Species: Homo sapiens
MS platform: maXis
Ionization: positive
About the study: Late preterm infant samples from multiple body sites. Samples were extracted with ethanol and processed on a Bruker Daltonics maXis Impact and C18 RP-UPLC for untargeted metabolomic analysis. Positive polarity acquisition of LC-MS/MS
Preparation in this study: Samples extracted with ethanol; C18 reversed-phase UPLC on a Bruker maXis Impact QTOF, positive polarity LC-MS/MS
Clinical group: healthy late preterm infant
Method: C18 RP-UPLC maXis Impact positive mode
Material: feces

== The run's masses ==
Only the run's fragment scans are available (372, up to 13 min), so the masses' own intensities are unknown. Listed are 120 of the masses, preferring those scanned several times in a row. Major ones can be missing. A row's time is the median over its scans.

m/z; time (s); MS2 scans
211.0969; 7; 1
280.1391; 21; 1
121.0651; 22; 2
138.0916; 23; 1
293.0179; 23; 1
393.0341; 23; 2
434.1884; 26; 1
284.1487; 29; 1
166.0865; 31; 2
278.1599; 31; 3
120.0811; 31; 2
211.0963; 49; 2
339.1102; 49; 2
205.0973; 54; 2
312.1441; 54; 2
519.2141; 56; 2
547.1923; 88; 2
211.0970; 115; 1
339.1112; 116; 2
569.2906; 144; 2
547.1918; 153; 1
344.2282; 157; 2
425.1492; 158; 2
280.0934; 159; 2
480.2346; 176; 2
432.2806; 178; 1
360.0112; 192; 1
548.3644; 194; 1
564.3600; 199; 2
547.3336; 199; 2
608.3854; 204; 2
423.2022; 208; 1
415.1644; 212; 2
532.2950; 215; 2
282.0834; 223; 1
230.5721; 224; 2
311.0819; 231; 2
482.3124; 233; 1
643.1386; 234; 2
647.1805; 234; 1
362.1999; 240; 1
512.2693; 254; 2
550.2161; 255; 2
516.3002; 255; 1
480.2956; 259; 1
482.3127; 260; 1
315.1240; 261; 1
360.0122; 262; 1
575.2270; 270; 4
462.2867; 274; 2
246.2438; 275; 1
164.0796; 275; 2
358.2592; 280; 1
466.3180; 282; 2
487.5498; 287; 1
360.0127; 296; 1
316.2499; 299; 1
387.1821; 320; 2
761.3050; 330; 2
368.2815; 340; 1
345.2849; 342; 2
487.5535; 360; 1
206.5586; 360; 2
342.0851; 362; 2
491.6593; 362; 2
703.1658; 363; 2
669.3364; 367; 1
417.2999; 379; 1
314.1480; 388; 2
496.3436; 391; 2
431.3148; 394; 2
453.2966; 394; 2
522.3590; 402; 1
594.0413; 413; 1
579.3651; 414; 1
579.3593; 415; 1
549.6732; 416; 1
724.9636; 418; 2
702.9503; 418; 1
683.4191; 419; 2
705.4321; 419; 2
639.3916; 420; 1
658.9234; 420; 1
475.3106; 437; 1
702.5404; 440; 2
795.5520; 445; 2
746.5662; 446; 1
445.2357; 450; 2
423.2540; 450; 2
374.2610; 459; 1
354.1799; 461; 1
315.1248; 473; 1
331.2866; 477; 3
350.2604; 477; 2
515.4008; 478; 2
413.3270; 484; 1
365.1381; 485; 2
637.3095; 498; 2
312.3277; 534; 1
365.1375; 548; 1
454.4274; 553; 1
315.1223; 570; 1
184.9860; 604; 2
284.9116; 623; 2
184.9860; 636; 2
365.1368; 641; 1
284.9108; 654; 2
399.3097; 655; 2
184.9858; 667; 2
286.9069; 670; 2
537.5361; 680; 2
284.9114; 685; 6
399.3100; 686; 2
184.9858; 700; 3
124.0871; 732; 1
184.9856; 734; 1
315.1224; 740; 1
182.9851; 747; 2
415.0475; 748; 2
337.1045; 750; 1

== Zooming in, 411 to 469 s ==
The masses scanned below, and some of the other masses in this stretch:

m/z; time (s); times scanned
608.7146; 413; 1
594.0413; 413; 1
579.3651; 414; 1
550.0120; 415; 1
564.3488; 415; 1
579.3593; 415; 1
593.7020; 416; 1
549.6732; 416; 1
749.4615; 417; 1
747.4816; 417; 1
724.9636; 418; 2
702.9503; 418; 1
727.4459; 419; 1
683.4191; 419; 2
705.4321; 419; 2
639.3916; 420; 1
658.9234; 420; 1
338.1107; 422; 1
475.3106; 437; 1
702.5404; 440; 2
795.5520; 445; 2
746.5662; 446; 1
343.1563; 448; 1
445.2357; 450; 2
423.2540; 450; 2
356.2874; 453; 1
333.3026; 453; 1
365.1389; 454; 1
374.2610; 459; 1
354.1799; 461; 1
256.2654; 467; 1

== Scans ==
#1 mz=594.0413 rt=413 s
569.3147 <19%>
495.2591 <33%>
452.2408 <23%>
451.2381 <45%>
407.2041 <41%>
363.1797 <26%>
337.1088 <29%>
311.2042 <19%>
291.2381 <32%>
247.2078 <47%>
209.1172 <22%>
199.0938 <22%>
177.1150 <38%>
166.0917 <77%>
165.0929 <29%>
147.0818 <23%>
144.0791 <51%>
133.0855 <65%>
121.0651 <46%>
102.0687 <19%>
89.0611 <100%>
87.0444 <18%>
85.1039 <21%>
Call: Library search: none. Formula: undetermined. Small ions: 165.0929 C10H13O2+, 89.0611 C4H9O2+, 87.0444 C4H7O2+.

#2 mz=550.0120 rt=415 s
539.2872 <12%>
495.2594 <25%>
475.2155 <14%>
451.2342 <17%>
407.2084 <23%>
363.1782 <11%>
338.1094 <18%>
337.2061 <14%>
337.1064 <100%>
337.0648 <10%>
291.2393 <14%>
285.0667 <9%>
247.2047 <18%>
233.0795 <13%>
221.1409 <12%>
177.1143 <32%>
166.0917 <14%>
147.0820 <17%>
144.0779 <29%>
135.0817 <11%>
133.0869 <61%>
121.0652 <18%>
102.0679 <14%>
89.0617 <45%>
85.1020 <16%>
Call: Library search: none. Formula: undetermined. Small ions: 135.0817 C9H11O+, 133.0869 C6H13O3+, 85.1020 C6H13+.

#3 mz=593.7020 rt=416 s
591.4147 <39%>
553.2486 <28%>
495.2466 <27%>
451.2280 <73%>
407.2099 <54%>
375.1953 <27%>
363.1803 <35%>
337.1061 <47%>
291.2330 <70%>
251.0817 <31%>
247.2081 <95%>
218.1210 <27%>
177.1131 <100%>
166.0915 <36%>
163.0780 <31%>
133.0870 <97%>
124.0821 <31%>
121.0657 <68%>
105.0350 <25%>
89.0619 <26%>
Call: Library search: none. Formula: undetermined. Small ions: 133.0870 C6H13O3+, 121.0657 C8H9O+.

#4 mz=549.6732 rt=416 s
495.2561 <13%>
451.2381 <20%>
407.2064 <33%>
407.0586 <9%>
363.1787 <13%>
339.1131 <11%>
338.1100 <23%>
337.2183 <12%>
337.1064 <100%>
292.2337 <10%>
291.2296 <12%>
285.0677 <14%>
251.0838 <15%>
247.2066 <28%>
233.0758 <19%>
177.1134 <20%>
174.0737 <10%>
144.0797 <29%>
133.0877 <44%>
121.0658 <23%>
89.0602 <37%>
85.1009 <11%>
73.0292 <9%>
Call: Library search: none. Formula: undetermined. Small ions: 121.0658 C8H9O+, 89.0602 C4H9O2+, 85.1009 C6H13+, 73.0292 C3H5O2+.

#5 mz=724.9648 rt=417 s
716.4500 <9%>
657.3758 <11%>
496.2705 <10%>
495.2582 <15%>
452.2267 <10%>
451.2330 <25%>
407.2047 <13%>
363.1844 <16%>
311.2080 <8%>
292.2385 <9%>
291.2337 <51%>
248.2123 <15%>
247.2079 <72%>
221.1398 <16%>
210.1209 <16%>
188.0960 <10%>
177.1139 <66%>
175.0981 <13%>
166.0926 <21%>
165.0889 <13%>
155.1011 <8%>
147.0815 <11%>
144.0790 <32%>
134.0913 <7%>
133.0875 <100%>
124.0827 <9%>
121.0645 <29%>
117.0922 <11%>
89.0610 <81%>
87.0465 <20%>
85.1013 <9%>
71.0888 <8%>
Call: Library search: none. Formula: undetermined. Small ions: 117.0922 C6H13O2+, 89.0610 C4H9O2+, 85.1013 C6H13+.

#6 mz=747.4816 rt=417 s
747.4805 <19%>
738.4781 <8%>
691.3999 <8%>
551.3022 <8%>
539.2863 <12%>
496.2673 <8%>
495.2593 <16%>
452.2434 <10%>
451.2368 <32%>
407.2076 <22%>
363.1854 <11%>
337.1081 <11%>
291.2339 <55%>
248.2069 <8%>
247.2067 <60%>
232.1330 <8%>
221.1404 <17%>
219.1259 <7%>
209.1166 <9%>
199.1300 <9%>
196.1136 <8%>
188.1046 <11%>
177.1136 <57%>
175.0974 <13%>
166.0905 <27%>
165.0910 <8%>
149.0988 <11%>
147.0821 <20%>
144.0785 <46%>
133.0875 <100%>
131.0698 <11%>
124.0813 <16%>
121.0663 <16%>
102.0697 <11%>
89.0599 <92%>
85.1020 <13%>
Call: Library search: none. Formula: undetermined. Small ions: 121.0663 C8H9O+, 89.0599 C4H9O2+, 85.1020 C6H13+.

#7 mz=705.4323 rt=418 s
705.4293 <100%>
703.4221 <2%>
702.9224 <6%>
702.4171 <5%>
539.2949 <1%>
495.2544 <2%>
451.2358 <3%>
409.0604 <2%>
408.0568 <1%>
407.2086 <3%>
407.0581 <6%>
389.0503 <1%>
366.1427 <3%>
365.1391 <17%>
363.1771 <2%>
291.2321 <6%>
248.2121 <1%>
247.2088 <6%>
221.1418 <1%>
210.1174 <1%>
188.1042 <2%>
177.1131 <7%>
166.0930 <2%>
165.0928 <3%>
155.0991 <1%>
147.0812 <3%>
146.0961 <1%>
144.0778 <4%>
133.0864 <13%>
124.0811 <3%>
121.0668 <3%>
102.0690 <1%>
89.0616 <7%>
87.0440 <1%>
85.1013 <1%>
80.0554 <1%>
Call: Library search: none. Formula: undetermined. Small ions: 165.0928 C10H13O2+, 87.0440 C4H7O2+, 85.1013 C6H13+.

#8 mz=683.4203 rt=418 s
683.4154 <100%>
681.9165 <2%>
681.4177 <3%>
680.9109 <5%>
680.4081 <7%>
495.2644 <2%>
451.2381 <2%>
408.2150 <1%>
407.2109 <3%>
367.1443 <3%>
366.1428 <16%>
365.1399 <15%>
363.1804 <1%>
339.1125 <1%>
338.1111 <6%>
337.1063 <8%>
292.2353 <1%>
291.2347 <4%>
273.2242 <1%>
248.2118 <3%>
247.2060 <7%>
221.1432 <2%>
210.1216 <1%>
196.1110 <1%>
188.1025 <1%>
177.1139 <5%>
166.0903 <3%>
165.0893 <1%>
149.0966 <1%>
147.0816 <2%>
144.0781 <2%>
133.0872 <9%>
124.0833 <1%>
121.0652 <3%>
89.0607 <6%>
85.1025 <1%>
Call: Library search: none. Formula: undetermined. Small ions: 133.0872 C6H13O3+, 89.0607 C4H9O2+, 85.1025 C6H13+.

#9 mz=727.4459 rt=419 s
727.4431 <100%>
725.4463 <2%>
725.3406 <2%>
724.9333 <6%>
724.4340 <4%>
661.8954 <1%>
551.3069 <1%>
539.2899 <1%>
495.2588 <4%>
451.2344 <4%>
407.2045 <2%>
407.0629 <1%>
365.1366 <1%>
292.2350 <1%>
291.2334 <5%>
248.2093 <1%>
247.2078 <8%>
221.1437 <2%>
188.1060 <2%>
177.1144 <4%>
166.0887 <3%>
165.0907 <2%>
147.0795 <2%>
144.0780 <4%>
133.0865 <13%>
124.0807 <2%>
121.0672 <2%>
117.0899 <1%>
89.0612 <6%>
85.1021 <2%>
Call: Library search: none. Formula: undetermined. Small ions: 89.0612 C4H9O2+, 85.1021 C6H13+.

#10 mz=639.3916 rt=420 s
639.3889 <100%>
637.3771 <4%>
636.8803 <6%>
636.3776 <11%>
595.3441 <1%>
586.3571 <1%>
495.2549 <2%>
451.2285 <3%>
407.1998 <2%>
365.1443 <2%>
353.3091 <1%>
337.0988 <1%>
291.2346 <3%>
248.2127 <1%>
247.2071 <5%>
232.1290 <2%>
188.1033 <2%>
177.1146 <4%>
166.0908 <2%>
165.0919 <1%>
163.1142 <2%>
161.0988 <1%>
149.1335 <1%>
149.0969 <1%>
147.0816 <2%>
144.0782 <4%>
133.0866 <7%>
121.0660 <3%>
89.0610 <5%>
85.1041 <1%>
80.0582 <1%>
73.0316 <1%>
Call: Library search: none. Formula: undetermined. Small ions: 149.1335 C11H17+, 121.0660 C8H9O+, 89.0610 C4H9O2+.

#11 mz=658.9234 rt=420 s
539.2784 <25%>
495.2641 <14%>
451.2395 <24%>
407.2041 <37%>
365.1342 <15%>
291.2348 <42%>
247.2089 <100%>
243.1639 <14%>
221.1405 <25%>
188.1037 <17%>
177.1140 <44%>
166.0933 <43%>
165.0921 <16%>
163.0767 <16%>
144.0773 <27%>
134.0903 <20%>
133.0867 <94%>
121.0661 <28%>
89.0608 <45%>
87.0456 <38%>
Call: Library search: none. Formula: undetermined. Small ions: 121.0661 C8H9O+, 89.0608 C4H9O2+, 87.0456 C4H7O2+.

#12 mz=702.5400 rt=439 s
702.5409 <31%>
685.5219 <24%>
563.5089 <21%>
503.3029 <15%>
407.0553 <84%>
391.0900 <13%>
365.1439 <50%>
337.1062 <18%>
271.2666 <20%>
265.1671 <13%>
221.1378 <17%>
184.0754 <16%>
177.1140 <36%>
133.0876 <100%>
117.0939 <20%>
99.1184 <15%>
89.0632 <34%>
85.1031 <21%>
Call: Best ion formula, uncertain: C35H76NO12+. A better scan would help confirm this.

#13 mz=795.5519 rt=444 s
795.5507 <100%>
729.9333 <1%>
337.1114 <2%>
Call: Best ion formula, uncertain: C39H80NaO14+. This ion alone may not settle the call.
Assigned peaks: 337.1114: C11H22NaO10+; 795.5507: C39H80NaO14+ (precursor)

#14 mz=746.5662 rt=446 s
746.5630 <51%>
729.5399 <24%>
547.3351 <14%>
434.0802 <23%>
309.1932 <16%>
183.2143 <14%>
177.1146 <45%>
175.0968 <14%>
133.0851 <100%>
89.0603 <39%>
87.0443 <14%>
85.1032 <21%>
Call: Ion formula C37H80NO13+; adduct and structure open. Class: Organooxygen compounds.
Assigned peaks: 87.0443: C4H7O2+; 89.0603: C4H9O2+; 175.0968: C8H15O4+; 177.1146: C11H15NO+•; 309.1932: C14H29O7+; 547.3351: C24H51O13+; 729.5399: C37H77O13+; 746.5630: C37H80NO13+ (precursor)

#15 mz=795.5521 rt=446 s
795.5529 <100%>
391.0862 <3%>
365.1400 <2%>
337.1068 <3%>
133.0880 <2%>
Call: Best ion formula, uncertain: C39H80NaO14+. This ion alone may not settle the call.

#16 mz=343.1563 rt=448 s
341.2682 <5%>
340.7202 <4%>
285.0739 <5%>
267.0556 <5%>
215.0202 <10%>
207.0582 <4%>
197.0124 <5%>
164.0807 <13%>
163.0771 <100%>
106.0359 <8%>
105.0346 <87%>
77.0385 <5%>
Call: Tentatively Di(propylene glycol) dibenzoate, CC(COCC(C)OC(=O)c1ccccc1)OC(=O)c1ccccc1 (C20H22O5, [M+H]+). Class: Benzene and substituted derivatives. A better scan would help confirm this.
Assigned peaks: 77.0385: C6H5+; 105.0346: C7H5O+; 163.0771: C10H11O2+
Ranked candidates for C20H22O5 [M+H]+: Di(propylene glycol) dibenzoate, CC(COCC(C)OC(=O)c1ccccc1)OC(=O)c1ccccc1: 0.54; 2-(2-benzoyloxypropoxy)propyl benzoate, CC(COC(=O)c1ccccc1)OCC(C)OC(=O)c1ccccc1: 0.12; 3-(3-benzoyloxypropoxy)propyl benzoate, O=C(OCCCOCCCOC(=O)c1ccccc1)c1ccccc1: 0.09; 2-(1-benzoyloxypropan-2-yloxy)propyl benzoate, CC(COC(=O)c1ccccc1)OC(C)COC(=O)c1ccccc1: 0.05; not listed: 0.20

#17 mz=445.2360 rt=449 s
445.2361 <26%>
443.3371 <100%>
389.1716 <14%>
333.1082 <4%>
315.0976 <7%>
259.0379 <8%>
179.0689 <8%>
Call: Best ion formula, uncertain: C20H39NaO7P+. Some main peaks are unassigned, so the spectrum may be mixed.

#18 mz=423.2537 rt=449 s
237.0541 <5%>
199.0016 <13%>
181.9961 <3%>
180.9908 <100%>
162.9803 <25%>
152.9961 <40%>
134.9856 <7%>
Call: Tentatively dibutyl 2-dibutoxyphosphorylbutanedioate, CCCCOC(=O)CC(C(=O)OCCCC)P(=O)(OCCCC)OCCCC (C20H39O7P, [M+H]+). A better scan would help confirm this.
Assigned peaks: 134.9856: C3H4O4P+; 152.9961: C3H6O5P+; 162.9803: C4H4O5P+; 180.9908: C4H6O6P+; 199.0016: C4H8O7P+; 237.0541: C8H14O6P+
Ranked candidates for C20H39O7P [M+H]+: dibutyl 2-dibutoxyphosphorylbutanedioate, CCCCOC(=O)CC(C(=O)OCCCC)P(=O)(OCCCC)OCCCC: 0.51; not listed: 0.49

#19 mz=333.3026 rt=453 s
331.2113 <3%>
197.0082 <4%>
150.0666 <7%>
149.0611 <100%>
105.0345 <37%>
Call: Best ion formula, uncertain: C19H41O4+. A better scan would help confirm this.

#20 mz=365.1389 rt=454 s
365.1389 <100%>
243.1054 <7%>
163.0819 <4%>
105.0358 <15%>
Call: Best ion formula, uncertain: C20H22NaO5+. A better scan would help confirm this.

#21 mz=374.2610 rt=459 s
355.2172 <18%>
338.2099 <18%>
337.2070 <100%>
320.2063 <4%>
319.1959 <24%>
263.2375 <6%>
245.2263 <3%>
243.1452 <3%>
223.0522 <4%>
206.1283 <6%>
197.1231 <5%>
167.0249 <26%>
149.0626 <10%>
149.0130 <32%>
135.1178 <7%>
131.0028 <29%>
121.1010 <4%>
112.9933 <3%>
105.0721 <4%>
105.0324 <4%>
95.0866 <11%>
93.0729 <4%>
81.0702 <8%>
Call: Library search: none. Formula: undetermined. Small ions: 135.1178 C10H15+, 95.0866 C7H11+, 81.0702 C6H9+.

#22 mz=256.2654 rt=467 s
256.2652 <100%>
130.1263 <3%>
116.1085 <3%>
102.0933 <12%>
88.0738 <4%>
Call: Best ion formula, uncertain: C16H34NO+. A better scan would help confirm this.

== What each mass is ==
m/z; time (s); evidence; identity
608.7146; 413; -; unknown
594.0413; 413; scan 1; unknown
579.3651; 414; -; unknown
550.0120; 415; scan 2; unknown
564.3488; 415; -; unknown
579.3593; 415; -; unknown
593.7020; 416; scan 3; unknown
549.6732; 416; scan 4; unknown
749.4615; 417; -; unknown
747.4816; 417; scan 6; unknown
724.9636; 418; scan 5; unknown
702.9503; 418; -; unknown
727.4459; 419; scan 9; unknown
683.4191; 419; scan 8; unknown
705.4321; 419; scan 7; unknown
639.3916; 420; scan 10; unknown
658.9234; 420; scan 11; unknown
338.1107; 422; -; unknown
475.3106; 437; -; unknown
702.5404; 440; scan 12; tentatively C35H76NO12+
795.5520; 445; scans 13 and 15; tentatively C39H80NaO14+
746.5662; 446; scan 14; C37H80NO13+
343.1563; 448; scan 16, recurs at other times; tentatively Di(propylene glycol) dibenzoate, C20H22O5 [M+H]+, usually a lab contaminant (perhaps background, or a peak's tail)
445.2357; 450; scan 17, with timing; probably [M+Na]+ of the molecule that gives 423.2540 (tentatively dibutyl 2-dibutoxyphosphorylbutanedioate), usually a lab contaminant
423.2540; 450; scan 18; tentatively dibutyl 2-dibutoxyphosphorylbutanedioate, C20H39O7P [M+H]+, usually a lab contaminant
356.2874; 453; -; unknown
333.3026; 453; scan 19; tentatively C19H41O4+
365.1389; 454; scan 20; tentatively C20H22NaO5+
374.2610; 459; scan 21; unknown
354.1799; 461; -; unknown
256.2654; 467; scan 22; tentatively C16H34NO+

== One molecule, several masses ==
- At 450 s, 2 masses probably come from one molecule, tentatively dibutyl 2-dibutoxyphosphorylbutanedioate (C20H39O7P), usually a lab contaminant: 423.2540 [M+H]+ and 445.2357 [M+Na]+.